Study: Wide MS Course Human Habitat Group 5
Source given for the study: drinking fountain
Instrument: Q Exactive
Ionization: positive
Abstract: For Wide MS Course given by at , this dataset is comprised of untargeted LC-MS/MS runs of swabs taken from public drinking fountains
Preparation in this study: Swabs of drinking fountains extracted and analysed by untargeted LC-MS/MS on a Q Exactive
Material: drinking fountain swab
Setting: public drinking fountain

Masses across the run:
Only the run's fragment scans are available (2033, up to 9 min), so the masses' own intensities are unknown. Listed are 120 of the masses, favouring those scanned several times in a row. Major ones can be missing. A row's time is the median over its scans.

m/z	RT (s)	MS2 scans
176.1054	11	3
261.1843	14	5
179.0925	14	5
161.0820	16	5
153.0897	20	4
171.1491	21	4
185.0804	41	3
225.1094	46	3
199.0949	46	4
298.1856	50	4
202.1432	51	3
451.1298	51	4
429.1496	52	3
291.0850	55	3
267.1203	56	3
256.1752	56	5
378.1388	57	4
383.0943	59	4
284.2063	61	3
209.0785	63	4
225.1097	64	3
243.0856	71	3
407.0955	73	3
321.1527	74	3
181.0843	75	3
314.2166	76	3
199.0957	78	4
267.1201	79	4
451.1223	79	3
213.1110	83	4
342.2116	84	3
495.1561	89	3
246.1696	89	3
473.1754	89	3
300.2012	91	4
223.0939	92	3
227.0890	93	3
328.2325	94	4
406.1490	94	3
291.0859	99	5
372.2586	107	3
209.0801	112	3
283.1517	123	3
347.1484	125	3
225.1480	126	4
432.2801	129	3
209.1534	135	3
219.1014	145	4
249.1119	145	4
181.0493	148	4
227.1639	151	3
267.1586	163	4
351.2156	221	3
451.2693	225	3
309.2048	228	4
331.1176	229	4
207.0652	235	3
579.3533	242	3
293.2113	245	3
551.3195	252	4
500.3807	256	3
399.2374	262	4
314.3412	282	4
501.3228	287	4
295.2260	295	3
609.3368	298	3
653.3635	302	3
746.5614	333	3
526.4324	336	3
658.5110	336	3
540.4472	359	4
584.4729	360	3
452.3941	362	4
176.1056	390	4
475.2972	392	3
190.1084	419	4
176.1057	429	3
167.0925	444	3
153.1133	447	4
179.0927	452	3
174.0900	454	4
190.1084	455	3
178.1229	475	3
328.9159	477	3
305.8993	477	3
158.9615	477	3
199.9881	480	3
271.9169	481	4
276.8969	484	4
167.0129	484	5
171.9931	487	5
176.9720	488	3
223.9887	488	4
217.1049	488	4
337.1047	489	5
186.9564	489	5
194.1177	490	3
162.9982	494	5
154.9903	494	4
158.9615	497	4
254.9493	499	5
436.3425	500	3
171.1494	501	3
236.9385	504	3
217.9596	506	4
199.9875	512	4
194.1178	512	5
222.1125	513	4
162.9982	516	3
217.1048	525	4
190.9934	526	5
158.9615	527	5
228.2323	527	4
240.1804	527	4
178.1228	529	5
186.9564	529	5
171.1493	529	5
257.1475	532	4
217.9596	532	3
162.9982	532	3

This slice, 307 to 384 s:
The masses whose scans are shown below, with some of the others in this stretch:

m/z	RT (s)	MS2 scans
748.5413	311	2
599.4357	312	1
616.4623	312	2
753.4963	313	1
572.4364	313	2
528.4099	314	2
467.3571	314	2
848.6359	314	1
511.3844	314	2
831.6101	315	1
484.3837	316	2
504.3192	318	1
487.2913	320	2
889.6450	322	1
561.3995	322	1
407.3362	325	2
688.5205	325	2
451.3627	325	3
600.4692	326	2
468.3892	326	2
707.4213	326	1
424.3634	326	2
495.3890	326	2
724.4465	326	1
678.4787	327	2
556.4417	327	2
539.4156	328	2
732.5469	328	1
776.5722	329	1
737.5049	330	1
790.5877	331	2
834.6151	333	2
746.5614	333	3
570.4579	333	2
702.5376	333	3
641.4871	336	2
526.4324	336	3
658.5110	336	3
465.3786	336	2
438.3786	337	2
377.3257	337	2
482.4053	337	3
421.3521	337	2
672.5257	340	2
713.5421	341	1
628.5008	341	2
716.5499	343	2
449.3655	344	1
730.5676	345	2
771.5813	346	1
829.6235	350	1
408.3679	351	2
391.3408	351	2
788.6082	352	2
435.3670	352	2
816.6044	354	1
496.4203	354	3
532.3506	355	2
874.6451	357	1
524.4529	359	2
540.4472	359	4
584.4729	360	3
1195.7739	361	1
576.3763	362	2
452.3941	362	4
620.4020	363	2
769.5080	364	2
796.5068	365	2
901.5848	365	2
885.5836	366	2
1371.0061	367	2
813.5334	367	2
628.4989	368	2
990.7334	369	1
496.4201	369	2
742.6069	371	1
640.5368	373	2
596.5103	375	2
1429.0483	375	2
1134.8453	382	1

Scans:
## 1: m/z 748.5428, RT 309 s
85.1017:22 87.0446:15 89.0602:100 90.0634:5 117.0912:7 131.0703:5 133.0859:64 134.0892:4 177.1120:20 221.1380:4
Ion C36H78NO14+, likely [M+NH4]+ of C36H74O14; structure open. Confidence 0.81. Class: Organooxygen compounds. A better scan would help confirm this.
Assigned peaks:
85.1017 C6H13+
87.0446 C4H7O2+
89.0602 C4H9O2+
117.0912 C6H13O2+
131.0703 C6H11O3+
177.1120 C8H17O4+
221.1380 C10H21O5+
Candidates for C36H74O14 [M+NH4]+, with the chance of each:
CCCCCCCCCCOCCOCCOCCOCCOCCOCCOCCOCCOCCOCCOCCOCCOCCO 0.48
not listed 0.52

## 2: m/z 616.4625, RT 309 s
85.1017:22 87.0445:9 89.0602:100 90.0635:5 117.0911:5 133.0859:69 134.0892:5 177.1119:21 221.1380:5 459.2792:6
[M+NH4]+ of C30H62O11; a weak lead is CCCCCCCCCCOCCOCCOCCOCCOCCOCCOCCOCCOCCOCCO or something close to it. Confidence 0.60. Class: Organooxygen compounds.
Assigned peaks:
85.1017 C6H13+
87.0445 C4H7O2+
89.0602 C4H9O2+
117.0911 C6H13O2+
177.1119 C8H17O4+
221.1380 C10H21O5+
459.2792 C20H43O11+ (loss of C10H23N)

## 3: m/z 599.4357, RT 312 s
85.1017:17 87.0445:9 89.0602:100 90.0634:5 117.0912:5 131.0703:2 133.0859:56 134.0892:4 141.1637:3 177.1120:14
Elutes with scan 2, and together they fit one molecule, C30H62O11, as [M+NH4]+ there and [M+H]+ here. [M+H]+ of C30H62O11; a weak lead is CCCCCCCCCCOCCOCCOCCOCCOCCOCCOCCOCCOCCOCCO or something close to it. Confidence 0.58. Class: Organooxygen compounds.
Assigned peaks:
85.1017 C6H13+
87.0445 C4H7O2+
89.0602 C4H9O2+
117.0912 C6H13O2+
177.1120 C8H17O4+

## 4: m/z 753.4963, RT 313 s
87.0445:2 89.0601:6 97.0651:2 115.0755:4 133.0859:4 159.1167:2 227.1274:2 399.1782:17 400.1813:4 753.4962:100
Comes out with scan 1, and the two masses fit one molecule, C36H74O14, as [M+NH4]+ there and [M+Na]+ here. [M+Na]+ of C36H74O14; a weak lead is CCCCCCCCCCOCCOCCOCCOCCOCCOCCOCCOCCOCCOCCOCCOCCOCCO or something close to it. Confidence 0.53. Class: Organooxygen compounds. Another ion of the same compound would help confirm this.
Assigned peaks:
87.0445 C4H7O2+
89.0601 C4H9O2+
97.0651 C6H9O+
115.0755 C6H11O2+
159.1167 C12H15+
227.1274 C12H19O4+
753.4962 C36H74NaO14+ precursor

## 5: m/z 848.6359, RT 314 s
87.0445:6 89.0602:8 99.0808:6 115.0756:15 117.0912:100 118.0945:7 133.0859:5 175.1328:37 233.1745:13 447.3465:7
Fragments with one fitting formula: 117.0912 C6H13O2+, 115.0756 C6H11O2+, 99.0808 C6H11O+, 89.0602 C4H9O2+, 87.0445 C4H7O2+. No formula scored well. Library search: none.

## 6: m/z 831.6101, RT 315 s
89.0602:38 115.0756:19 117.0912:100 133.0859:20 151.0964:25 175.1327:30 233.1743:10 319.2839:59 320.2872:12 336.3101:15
Fragments with one fitting formula: 117.0912 C6H13O2+, 115.0756 C6H11O2+, 89.0602 C4H9O2+. Commonly read as 89.0602 (polyethylene glycol unit), though other structures fit. No formula scored well. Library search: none.

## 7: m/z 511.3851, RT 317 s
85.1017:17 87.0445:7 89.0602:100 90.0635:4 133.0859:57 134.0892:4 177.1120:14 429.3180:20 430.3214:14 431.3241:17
[M+H]+ of C26H54O9; a weak lead is CCCCCCCCCCOCCOCCOCCOCCOCCOCCOCCOCCO or something close to it. Confidence 0.58. Class: Organooxygen compounds.
Assigned peaks:
85.1017 C6H13+
87.0445 C4H7O2+
89.0602 C4H9O2+
177.1120 C8H17O4+

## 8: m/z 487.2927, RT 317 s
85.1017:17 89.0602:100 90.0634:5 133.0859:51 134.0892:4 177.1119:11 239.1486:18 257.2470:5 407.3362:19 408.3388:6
[M+H]+ of C22H46O9S; a weak lead is C12-alkyl-5-ethoxy-sulfate, CCCCCCCCCCCCOCCOCCOCCOCCOCCOS(=O)(=O)O or something close to it. Confidence 0.62. Class: Organic sulfuric acids and derivatives.
Assigned peaks:
85.1017 C6H13+
89.0602 C4H9O2+
177.1119 C8H17O4+
239.1486 C10H23O6+
257.2470 C16H33O2+
407.3362 C22H47O6+ (loss of SO3)

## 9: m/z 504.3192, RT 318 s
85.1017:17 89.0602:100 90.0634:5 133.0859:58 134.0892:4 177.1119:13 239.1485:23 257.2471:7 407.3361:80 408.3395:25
Comes out with scan 8, and the two masses fit one molecule, C22H46O9S, as [M+H]+ there and [M+NH4]+ here. Likely C12-alkyl-5-ethoxy-sulfate, CCCCCCCCCCCCOCCOCCOCCOCCOCCOS(=O)(=O)O or a close isomer (C22H46O9S, [M+NH4]+). Confidence 0.74. Class: Organic sulfuric acids and derivatives.
Assigned peaks:
85.1017 C6H13+
89.0602 C4H9O2+
177.1119 C8H17O4+
239.1485 C10H23O6+
257.2471 C16H33O2+
407.3361 C22H47O6+ (loss of H3NO3S)

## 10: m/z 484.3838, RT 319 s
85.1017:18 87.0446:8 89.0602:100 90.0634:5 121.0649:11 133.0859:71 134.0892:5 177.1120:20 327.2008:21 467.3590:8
[M+NH4]+ of C24H50O8; a weak lead is CCCCCCCCCCOCCOCCOCCOCCOCCOCCOCCO or something close to it. Confidence 0.64. Class: Organooxygen compounds.
Assigned peaks:
85.1017 C6H13+
87.0446 C4H7O2+
89.0602 C4H9O2+
121.0649 C8H9O+
177.1120 C8H17O4+
327.2008 C14H31O8+ (loss of C10H23N)
467.3590 C24H51O8+ (loss of NH3)

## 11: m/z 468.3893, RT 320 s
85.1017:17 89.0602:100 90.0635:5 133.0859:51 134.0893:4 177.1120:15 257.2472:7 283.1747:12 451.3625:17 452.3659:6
Ion C24H54NO7+, likely [M+NH4]+ of C24H50O7; structure open. Confidence 0.81. Class: Organooxygen compounds.
Assigned peaks:
85.1017 C6H13+
257.2472 C16H33O2+
283.1747 C12H27O7+ (loss of C12H27N)
451.3625 C24H51O7+ (loss of NH3)
Candidates for C24H50O7 [M+NH4]+, with the chance of each:
Hexaethylene glycol monododecyl ether, CCCCCCCCCCCCOCCOCCOCCOCCOCCOCCO 0.38
CCCCCCCCCCC(C)OCCOCCOCCOCCOCCOCCO (in silico) 0.05
not listed 0.57

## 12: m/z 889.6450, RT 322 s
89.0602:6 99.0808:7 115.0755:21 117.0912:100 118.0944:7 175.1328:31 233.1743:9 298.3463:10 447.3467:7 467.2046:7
[M+H]+ of C45H92O16, probably CC(O)COC(C)COC(C)COC(C)COC(C)COC(C)COC(C)COC(C)COC(C)COC(C)COC(C)COC(C)COC(C)COC(C)COC(C)CO. Confidence 0.72. Class: Organooxygen compounds.
Assigned peaks:
89.0602 C4H9O2+ (*COC(C)CO)
99.0808 C6H11O+
115.0755 C6H11O2+
117.0912 C6H13O2+
175.1328 C9H19O3+
233.1743 C12H25O4+
447.3467 C28H47O4+
Candidates for C45H92O16 [M+H]+, with the chance of each:
CC(O)COC(C)COC(C)COC(C)COC(C)COC(C)COC(C)COC(C)COC(C)COC(C)COC(C)COC(C)COC(C)COC(C)COC(C)CO 0.72
not listed 0.28

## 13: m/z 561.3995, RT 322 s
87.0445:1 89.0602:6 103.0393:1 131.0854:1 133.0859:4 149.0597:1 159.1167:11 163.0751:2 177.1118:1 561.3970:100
Ion C28H58NaO9+, likely [M+Na]+ of C28H58O9; structure open. Another ion of the same compound would help confirm this. Confidence 0.71.
Assigned peaks:
87.0445 C4H7O2+
89.0602 C4H9O2+
103.0393 C4H7O3+
131.0854 C10H11+
149.0597 C9H9O2+
159.1167 C12H15+
163.0751 C10H11O2+
177.1118 C8H17O4+
561.3970 C28H58NaO9+ precursor

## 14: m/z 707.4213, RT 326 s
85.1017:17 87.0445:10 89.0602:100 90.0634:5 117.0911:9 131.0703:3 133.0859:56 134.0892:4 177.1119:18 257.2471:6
[M+H]+ of C32H66O14S; a weak lead is CCCCCCCCCCCCOCCOCCOCCOCCOCCOCCOCCOCCOCCOCCOS(=O)(=O)O or something close to it. A better scan would help confirm this. Confidence 0.56.
Assigned peaks:
85.1017 C6H13+
87.0445 C4H7O2+
89.0602 C4H9O2+
117.0911 C6H13O2+
177.1119 C8H17O4+
257.2471 C16H33O2+

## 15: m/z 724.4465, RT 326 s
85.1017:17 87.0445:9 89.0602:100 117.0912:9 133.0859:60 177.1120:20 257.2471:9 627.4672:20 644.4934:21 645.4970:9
Appears at about the same time as scan 14, and the two masses fit one molecule, C32H66O14S, as [M+H]+ there and [M+NH4]+ here. [M+NH4]+ of C32H66O14S; a weak lead is CCCCCCCCCCCCOCCOCCOCCOCCOCCOCCOCCOCCOCCOCCOS(=O)(=O)O or something close to it. Confidence 0.65. Class: Organic sulfuric acids and derivatives.
Assigned peaks:
85.1017 C6H13+
87.0445 C4H7O2+
89.0602 C4H9O2+
117.0912 C6H13O2+
177.1120 C8H17O4+
257.2471 C16H33O2+
627.4672 C32H67O11+ (loss of H3NO3S)

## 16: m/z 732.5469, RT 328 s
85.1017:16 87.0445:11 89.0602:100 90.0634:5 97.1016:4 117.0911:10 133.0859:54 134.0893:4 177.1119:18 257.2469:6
[M+NH4]+ of C36H74O13; a weak lead is CCCCCCCCCCCCOCCOCCOCCOCCOCCOCCOCCOCCOCCOCCOCCOCCO or something close to it. Confidence 0.55. Class: Organooxygen compounds.
Assigned peaks:
85.1017 C6H13+
87.0445 C4H7O2+
89.0602 C4H9O2+
97.1016 C7H13+
117.0911 C6H13O2+
177.1119 C8H17O4+
257.2469 C16H33O2+

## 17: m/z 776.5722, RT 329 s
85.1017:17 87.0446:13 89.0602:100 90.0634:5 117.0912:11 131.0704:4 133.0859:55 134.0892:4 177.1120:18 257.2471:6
Ion C38H82NO14+, likely [M+NH4]+ of C38H78O14; structure open. Confidence 0.89. Class: Organooxygen compounds.
Assigned peaks:
85.1017 C6H13+
87.0446 C4H7O2+
89.0602 C4H9O2+
117.0912 C6H13O2+
131.0704 C6H11O3+
177.1120 C8H17O4+
257.2471 C16H33O2+
Candidates for C38H78O14 [M+NH4]+, with the chance of each:
CCCCCCCCCCCCOCCOCCOCCOCCOCCOCCOCCOCCOCCOCCOCCOCCOCCO 0.47
not listed 0.53

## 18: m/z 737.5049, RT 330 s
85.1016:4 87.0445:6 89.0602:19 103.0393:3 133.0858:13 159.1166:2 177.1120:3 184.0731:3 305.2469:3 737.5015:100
Elutes with scan 16, and the two masses fit one molecule, C36H74O13, as [M+NH4]+ there and [M+Na]+ here. So this ion is probably C36H74NaO13+.
Assigned peaks:
85.1016 C6H13+
87.0445 C4H7O2+
89.0602 C4H9O2+
103.0393 C4H7O3+
159.1166 C12H15+
177.1120 C8H17O4+
305.2469 C20H33O2+
737.5015 C36H74NaO13+ precursor

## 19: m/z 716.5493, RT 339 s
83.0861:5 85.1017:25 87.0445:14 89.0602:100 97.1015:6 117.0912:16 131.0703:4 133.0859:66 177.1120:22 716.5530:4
[M+NH4]+ of C36H74O12; a weak lead is CCCCCCCCCCCCCCOCCOCCOCCOCCOCCOCCOCCOCCOCCOCCOCCO or something close to it. Confidence 0.68. Class: Organooxygen compounds.
Assigned peaks:
83.0861 C6H11+
85.1017 C6H13+
87.0445 C4H7O2+
89.0602 C4H9O2+
97.1015 C7H13+
117.0912 C6H13O2+
131.0703 C6H11O3+
177.1120 C8H17O4+
716.5530 C36H78NO12+ precursor

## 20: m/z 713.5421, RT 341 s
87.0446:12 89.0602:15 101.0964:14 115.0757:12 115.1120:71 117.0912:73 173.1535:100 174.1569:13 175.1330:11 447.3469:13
Fragments with one fitting formula: 173.1535 C10H21O2+, 117.0912 C6H13O2+, 115.1120 C7H15O+, 115.0757 C6H11O2+, 101.0964 C6H13O+, 89.0602 C4H9O2+, 87.0446 C4H7O2+. Commonly read as 89.0602 (polyethylene glycol unit), though other structures fit. Tentative formulas, best first: C37H77O12+, score 0.23. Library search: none.

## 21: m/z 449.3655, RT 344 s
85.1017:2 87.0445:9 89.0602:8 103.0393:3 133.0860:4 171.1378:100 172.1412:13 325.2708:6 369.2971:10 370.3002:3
Fragments with one fitting formula: 89.0602 C4H9O2+, 87.0445 C4H7O2+. Tentative formulas, best first: C25H53O4S+, score 0.11. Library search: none.

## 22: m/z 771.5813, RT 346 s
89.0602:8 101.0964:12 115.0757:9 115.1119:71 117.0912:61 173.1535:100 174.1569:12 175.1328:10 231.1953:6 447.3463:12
Ion C40H83O13+, likely [M+H]+ of C40H82O13; structure open. Confidence 0.81.
Assigned peaks:
89.0602 C4H9O2+
101.0964 C6H13O+
115.0757 C6H11O2+
115.1119 C7H15O+
117.0912 C6H13O2+
173.1535 C10H21O2+
175.1328 C9H19O3+
231.1953 C13H27O3+
Candidates for C40H82O13 [M+H]+, with the chance of each:
CCCCOC(C)COC(C)COC(C)COC(C)COC(C)COC(C)COC(C)COC(C)COC(C)COC(C)COC(C)COC(C)CO 0.16
CCCCOCC(C)OCC(C)OCC(C)OCC(C)OCC(C)OCC(C)OCC(C)OCC(C)OCC(C)OCC(C)OCC(C)OCC(C)O 0.15
CCCCOCCCOCCCOCCCOCCCOCCCOCCCOCCCOCCCOCCCOCCCOCCCOCCCO 0.04
not listed 0.65

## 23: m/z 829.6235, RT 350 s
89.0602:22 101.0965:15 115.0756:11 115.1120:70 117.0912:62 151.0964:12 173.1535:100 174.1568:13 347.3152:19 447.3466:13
Ion formula probably C43H89O14+. Another ion of the same compound would help confirm this. Confidence 0.81.
Assigned peaks:
89.0602 C4H9O2+
101.0965 C6H13O+
115.0756 C6H11O2+
115.1120 C7H15O+
117.0912 C6H13O2+
151.0964 C6H15O4+
173.1535 C10H21O2+
347.3152 C20H43O4+
447.3466 C28H47O4+

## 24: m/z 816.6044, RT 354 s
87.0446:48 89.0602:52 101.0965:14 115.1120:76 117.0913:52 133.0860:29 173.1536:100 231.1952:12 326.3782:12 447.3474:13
Fragments with one fitting formula: 173.1536 C10H21O2+, 117.0913 C6H13O2+, 115.1120 C7H15O+, 101.0965 C6H13O+, 89.0602 C4H9O2+, 87.0446 C4H7O2+. Commonly read as 89.0602 (polyethylene glycol unit), though other structures fit. No formula scored well. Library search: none.

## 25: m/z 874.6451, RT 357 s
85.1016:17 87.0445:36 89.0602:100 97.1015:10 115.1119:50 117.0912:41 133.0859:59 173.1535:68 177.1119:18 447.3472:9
Fragments with one fitting formula: 173.1535 C10H21O2+, 117.0912 C6H13O2+, 115.1119 C7H15O+, 97.1015 C7H13+, 89.0602 C4H9O2+, 87.0445 C4H7O2+, 85.1016 C6H13+. Commonly read as 89.0602 (polyethylene glycol unit), though other structures fit. No formula scored well. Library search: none.

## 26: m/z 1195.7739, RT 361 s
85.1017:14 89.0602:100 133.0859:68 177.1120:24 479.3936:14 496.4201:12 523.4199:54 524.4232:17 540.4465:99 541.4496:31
Fragments with one fitting formula: 89.0602 C4H9O2+, 85.1017 C6H13+. Commonly read as 89.0602 (polyethylene glycol unit), though other structures fit. No formula scored well. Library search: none.

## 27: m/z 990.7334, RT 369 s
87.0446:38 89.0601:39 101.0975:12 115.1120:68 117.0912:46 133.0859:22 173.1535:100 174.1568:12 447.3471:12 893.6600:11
Fragments with one fitting formula: 173.1535 C10H21O2+, 117.0912 C6H13O2+, 115.1120 C7H15O+, 89.0601 C4H9O2+, 87.0446 C4H7O2+. Commonly read as 89.0601 (polyethylene glycol unit), though other structures fit. No formula scored well. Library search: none.

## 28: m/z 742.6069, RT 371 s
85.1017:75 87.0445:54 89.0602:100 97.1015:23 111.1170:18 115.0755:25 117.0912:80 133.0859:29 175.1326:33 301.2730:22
Ion C39H84NO11+, likely [M+NH4]+ of C39H80O11; structure open. Confidence 0.85. Class: Organooxygen compounds.
Assigned peaks:
85.1017 C6H13+
87.0445 C4H7O2+
97.1015 C7H13+
111.1170 C8H15+
115.0755 C6H11O2+
117.0912 C6H13O2+
175.1326 C9H19O3+
301.2730 C18H37O3+

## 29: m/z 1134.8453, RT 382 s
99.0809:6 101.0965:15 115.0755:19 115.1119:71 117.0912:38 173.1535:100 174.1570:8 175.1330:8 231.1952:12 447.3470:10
Fragments with one fitting formula: 117.0912 C6H13O2+, 115.1119 C7H15O+, 115.0755 C6H11O2+, 101.0965 C6H13O+, 99.0809 C6H11O+. No formula scored well. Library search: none.

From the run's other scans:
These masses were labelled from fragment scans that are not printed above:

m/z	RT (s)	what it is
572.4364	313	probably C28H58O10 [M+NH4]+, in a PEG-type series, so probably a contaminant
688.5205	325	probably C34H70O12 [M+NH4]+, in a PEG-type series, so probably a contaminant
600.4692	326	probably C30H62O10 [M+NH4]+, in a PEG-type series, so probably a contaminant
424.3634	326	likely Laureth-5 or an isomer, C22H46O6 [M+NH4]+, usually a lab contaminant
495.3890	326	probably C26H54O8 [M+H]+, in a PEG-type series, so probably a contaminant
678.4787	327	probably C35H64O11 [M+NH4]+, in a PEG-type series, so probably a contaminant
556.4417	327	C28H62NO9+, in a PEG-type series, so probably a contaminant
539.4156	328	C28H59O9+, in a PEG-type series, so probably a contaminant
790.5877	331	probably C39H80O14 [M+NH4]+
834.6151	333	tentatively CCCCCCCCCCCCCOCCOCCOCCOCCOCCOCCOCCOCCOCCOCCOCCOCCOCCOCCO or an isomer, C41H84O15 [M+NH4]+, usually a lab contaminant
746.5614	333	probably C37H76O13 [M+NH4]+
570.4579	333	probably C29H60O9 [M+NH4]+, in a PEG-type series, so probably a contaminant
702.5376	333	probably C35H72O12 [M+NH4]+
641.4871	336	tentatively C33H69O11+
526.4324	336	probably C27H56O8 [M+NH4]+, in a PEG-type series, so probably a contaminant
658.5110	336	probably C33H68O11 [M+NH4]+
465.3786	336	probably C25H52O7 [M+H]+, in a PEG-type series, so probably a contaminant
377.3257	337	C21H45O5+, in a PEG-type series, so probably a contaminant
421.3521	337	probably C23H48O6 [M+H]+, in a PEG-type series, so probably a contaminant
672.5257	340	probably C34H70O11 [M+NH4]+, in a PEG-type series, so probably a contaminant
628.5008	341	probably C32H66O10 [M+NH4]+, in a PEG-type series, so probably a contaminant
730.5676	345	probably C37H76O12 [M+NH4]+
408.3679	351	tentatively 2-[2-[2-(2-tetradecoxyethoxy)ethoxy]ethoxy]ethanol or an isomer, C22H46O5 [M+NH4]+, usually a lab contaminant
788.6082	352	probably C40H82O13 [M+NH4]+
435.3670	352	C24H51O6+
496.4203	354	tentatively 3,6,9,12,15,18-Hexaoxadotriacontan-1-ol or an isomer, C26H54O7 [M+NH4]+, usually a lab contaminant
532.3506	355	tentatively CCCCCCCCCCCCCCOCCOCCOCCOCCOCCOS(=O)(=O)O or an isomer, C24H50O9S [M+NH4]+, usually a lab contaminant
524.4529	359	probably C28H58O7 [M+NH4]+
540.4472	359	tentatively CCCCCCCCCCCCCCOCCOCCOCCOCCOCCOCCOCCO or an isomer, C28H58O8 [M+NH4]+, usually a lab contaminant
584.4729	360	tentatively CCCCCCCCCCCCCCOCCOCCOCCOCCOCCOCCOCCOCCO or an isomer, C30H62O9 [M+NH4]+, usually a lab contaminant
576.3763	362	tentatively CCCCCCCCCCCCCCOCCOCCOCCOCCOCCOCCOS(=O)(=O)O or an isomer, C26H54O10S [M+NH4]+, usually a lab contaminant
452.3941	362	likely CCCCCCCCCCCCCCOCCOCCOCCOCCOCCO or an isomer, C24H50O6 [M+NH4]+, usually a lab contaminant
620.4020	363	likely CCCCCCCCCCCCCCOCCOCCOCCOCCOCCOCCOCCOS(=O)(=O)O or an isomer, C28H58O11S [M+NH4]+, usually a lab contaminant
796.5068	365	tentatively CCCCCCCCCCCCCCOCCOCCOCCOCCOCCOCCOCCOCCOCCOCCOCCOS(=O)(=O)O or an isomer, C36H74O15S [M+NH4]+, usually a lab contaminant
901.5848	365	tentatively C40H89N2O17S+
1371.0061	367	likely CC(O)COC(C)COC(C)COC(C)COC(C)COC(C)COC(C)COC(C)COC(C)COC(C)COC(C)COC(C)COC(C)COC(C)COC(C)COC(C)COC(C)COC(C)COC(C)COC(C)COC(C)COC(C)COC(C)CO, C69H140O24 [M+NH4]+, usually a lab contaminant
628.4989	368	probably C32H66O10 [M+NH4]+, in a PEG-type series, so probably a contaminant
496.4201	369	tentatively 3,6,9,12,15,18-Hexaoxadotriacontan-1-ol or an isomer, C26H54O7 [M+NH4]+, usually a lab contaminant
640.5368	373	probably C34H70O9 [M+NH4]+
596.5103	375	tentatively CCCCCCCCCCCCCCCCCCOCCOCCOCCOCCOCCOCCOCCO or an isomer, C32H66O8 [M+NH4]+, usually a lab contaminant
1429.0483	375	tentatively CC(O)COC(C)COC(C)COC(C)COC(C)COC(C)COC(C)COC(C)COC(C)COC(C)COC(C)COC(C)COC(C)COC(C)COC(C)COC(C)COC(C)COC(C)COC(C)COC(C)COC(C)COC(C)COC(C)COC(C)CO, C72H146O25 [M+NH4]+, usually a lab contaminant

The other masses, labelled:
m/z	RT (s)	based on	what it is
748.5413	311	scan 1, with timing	probably [M+NH4]+ of the molecule that gives 753.4963 (C36H74O14), usually a lab contaminant
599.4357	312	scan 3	tentatively CCCCCCCCCCOCCOCCOCCOCCOCCOCCOCCOCCOCCOCCO or an isomer, C30H62O11 [M+H]+, usually a lab contaminant
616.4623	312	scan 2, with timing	probably [M+NH4]+ of the molecule that gives 599.4357 (tentatively CCCCCCCCCCOCCOCCOCCOCCOCCOCCOCCOCCOCCOCCO or an isomer), usually a lab contaminant
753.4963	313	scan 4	tentatively CCCCCCCCCCOCCOCCOCCOCCOCCOCCOCCOCCOCCOCCOCCOCCOCCO or an isomer, C36H74O14 [M+Na]+, usually a lab contaminant
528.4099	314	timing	probably [M+NH4]+ of the molecule that gives 511.3844 (tentatively CCCCCCCCCCOCCOCCOCCOCCOCCOCCOCCOCCO or an isomer), usually a lab contaminant
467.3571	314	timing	probably [M+H]+ of the molecule that gives 484.3837 (tentatively CCCCCCCCCCOCCOCCOCCOCCOCCOCCOCCO or an isomer), usually a lab contaminant
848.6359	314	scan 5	no label
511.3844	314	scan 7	tentatively CCCCCCCCCCOCCOCCOCCOCCOCCOCCOCCOCCO or an isomer, C26H54O9 [M+H]+, usually a lab contaminant
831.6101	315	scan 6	no label
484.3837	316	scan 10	tentatively CCCCCCCCCCOCCOCCOCCOCCOCCOCCOCCO or an isomer, C24H50O8 [M+NH4]+, usually a lab contaminant
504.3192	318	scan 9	likely C12-alkyl-5-ethoxy-sulfate or an isomer, C22H46O9S [M+NH4]+, usually a lab contaminant
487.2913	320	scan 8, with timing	probably [M+H]+ of the molecule that gives 504.3192 (likely C12-alkyl-5-ethoxy-sulfate or an isomer), usually a lab contaminant
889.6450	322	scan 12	likely CC(O)COC(C)COC(C)COC(C)COC(C)COC(C)COC(C)COC(C)COC(C)COC(C)COC(C)COC(C)COC(C)COC(C)COC(C)CO, C45H92O16 [M+H]+, usually a lab contaminant
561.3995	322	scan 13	probably C28H58O9 [M+Na]+
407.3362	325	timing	probably [M+H]+ of the molecule that gives 424.3634 (likely Laureth-5 or an isomer), usually a lab contaminant
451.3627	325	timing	probably [M+H]+ of the molecule that gives 468.3892 (C24H50O7), in a PEG-type series, so probably a contaminant
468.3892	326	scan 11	probably C24H50O7 [M+NH4]+, in a PEG-type series, so probably a contaminant
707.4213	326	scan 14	tentatively CCCCCCCCCCCCOCCOCCOCCOCCOCCOCCOCCOCCOCCOCCOS(=O)(=O)O or an isomer, C32H66O14S [M+H]+, usually a lab contaminant
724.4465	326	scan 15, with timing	probably [M+NH4]+ of the molecule that gives 707.4213 (C32H66O14S), usually a lab contaminant
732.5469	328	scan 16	tentatively CCCCCCCCCCCCOCCOCCOCCOCCOCCOCCOCCOCCOCCOCCOCCOCCO or an isomer, C36H74O13 [M+NH4]+, usually a lab contaminant
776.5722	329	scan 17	probably C38H78O14 [M+NH4]+, in a PEG-type series, so probably a contaminant
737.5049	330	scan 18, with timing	probably [M+Na]+ of the molecule that gives 732.5469 (C36H74O13), usually a lab contaminant
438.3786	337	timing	probably [M+NH4]+ of the molecule that gives 421.3521 (C23H48O6), in a PEG-type series, so probably a contaminant
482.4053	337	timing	probably [M+NH4]+ of the molecule that gives 465.3786 (C25H52O7), in a PEG-type series, so probably a contaminant
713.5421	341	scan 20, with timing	probably [M+H]+ of the molecule that gives 730.5676 (C37H76O12)
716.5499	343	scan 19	tentatively CCCCCCCCCCCCCCOCCOCCOCCOCCOCCOCCOCCOCCOCCOCCOCCO or an isomer, C36H74O12 [M+NH4]+, usually a lab contaminant
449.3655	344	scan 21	no label
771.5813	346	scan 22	probably C40H82O13 [M+H]+
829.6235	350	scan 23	tentatively C43H89O14+
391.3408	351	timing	probably [M+H]+ of the molecule that gives 408.3679 (C22H46O5), usually a lab contaminant
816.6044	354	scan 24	no label
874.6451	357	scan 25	no label
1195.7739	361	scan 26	no label
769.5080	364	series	probably a PEG-type polymer or detergent, one of a series with steps of C2H4O
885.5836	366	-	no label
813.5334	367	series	probably a PEG-type polymer or detergent, one of a series with steps of C2H4O
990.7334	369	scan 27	no label
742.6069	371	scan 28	probably C39H80O11 [M+NH4]+
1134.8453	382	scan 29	no label

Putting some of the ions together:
- At 312 s, 2 masses probably come from one molecule, tentatively CCCCCCCCCCOCCOCCOCCOCCOCCOCCOCCOCCOCCOCCO or an isomer (C30H62O11), usually a lab contaminant: 599.4357 [M+H]+ and 616.4623 [M+NH4]+.
- At 313 s, 2 masses probably come from one molecule, tentatively CCCCCCCCCCOCCOCCOCCOCCOCCOCCOCCOCCOCCOCCOCCOCCOCCO or an isomer (C36H74O14), usually a lab contaminant: 753.4963 [M+Na]+ and 748.5413 [M+NH4]+.
- At 314 s, 2 masses probably come from one molecule, tentatively CCCCCCCCCCOCCOCCOCCOCCOCCOCCOCCOCCO or an isomer (C26H54O9), usually a lab contaminant: 511.3844 [M+H]+ and 528.4099 [M+NH4]+.
- At 316 s, 2 masses probably come from one molecule, tentatively CCCCCCCCCCOCCOCCOCCOCCOCCOCCOCCO or an isomer (C24H50O8), usually a lab contaminant: 484.3837 [M+NH4]+ and 467.3571 [M+H]+.
- At 318 s, 2 masses probably come from one molecule, likely C12-alkyl-5-ethoxy-sulfate or an isomer (C22H46O9S), usually a lab contaminant: 504.3192 [M+NH4]+ and 487.2913 [M+H]+.
- At 326 s, 2 masses probably come from one molecule, C24H50O7, in a PEG-type series, so probably a contaminant: 468.3892 [M+NH4]+ and 451.3627 [M+H]+.
- At 326 s, 2 masses probably come from one molecule, tentatively CCCCCCCCCCCCOCCOCCOCCOCCOCCOCCOCCOCCOCCOCCOS(=O)(=O)O or an isomer (C32H66O14S), usually a lab contaminant: 707.4213 [M+H]+ and 724.4465 [M+NH4]+.
- At 326 s, 2 masses probably come from one molecule, likely Laureth-5 or an isomer (C22H46O6), usually a lab contaminant: 424.3634 [M+NH4]+ and 407.3362 [M+H]+.
- At 328 s, 2 masses probably come from one molecule, tentatively CCCCCCCCCCCCOCCOCCOCCOCCOCCOCCOCCOCCOCCOCCOCCOCCO or an isomer (C36H74O13), usually a lab contaminant: 732.5469 [M+NH4]+ and 737.5049 [M+Na]+.
- At 336 s, 2 masses probably come from one molecule, C25H52O7, in a PEG-type series, so probably a contaminant: 465.3786 [M+H]+ and 482.4053 [M+NH4]+.
- At 337 s, 2 masses probably come from one molecule, C23H48O6, in a PEG-type series, so probably a contaminant: 421.3521 [M+H]+ and 438.3786 [M+NH4]+.
- At 345 s, 2 masses probably come from one molecule, C37H76O12: 730.5676 [M+NH4]+ and 713.5421 [M+H]+.
- At 351 s, 2 masses probably come from one molecule, tentatively 2-[2-[2-(2-tetradecoxyethoxy)ethoxy]ethoxy]ethanol or an isomer (C22H46O5), usually a lab contaminant: 408.3679 [M+NH4]+ and 391.3408 [M+H]+.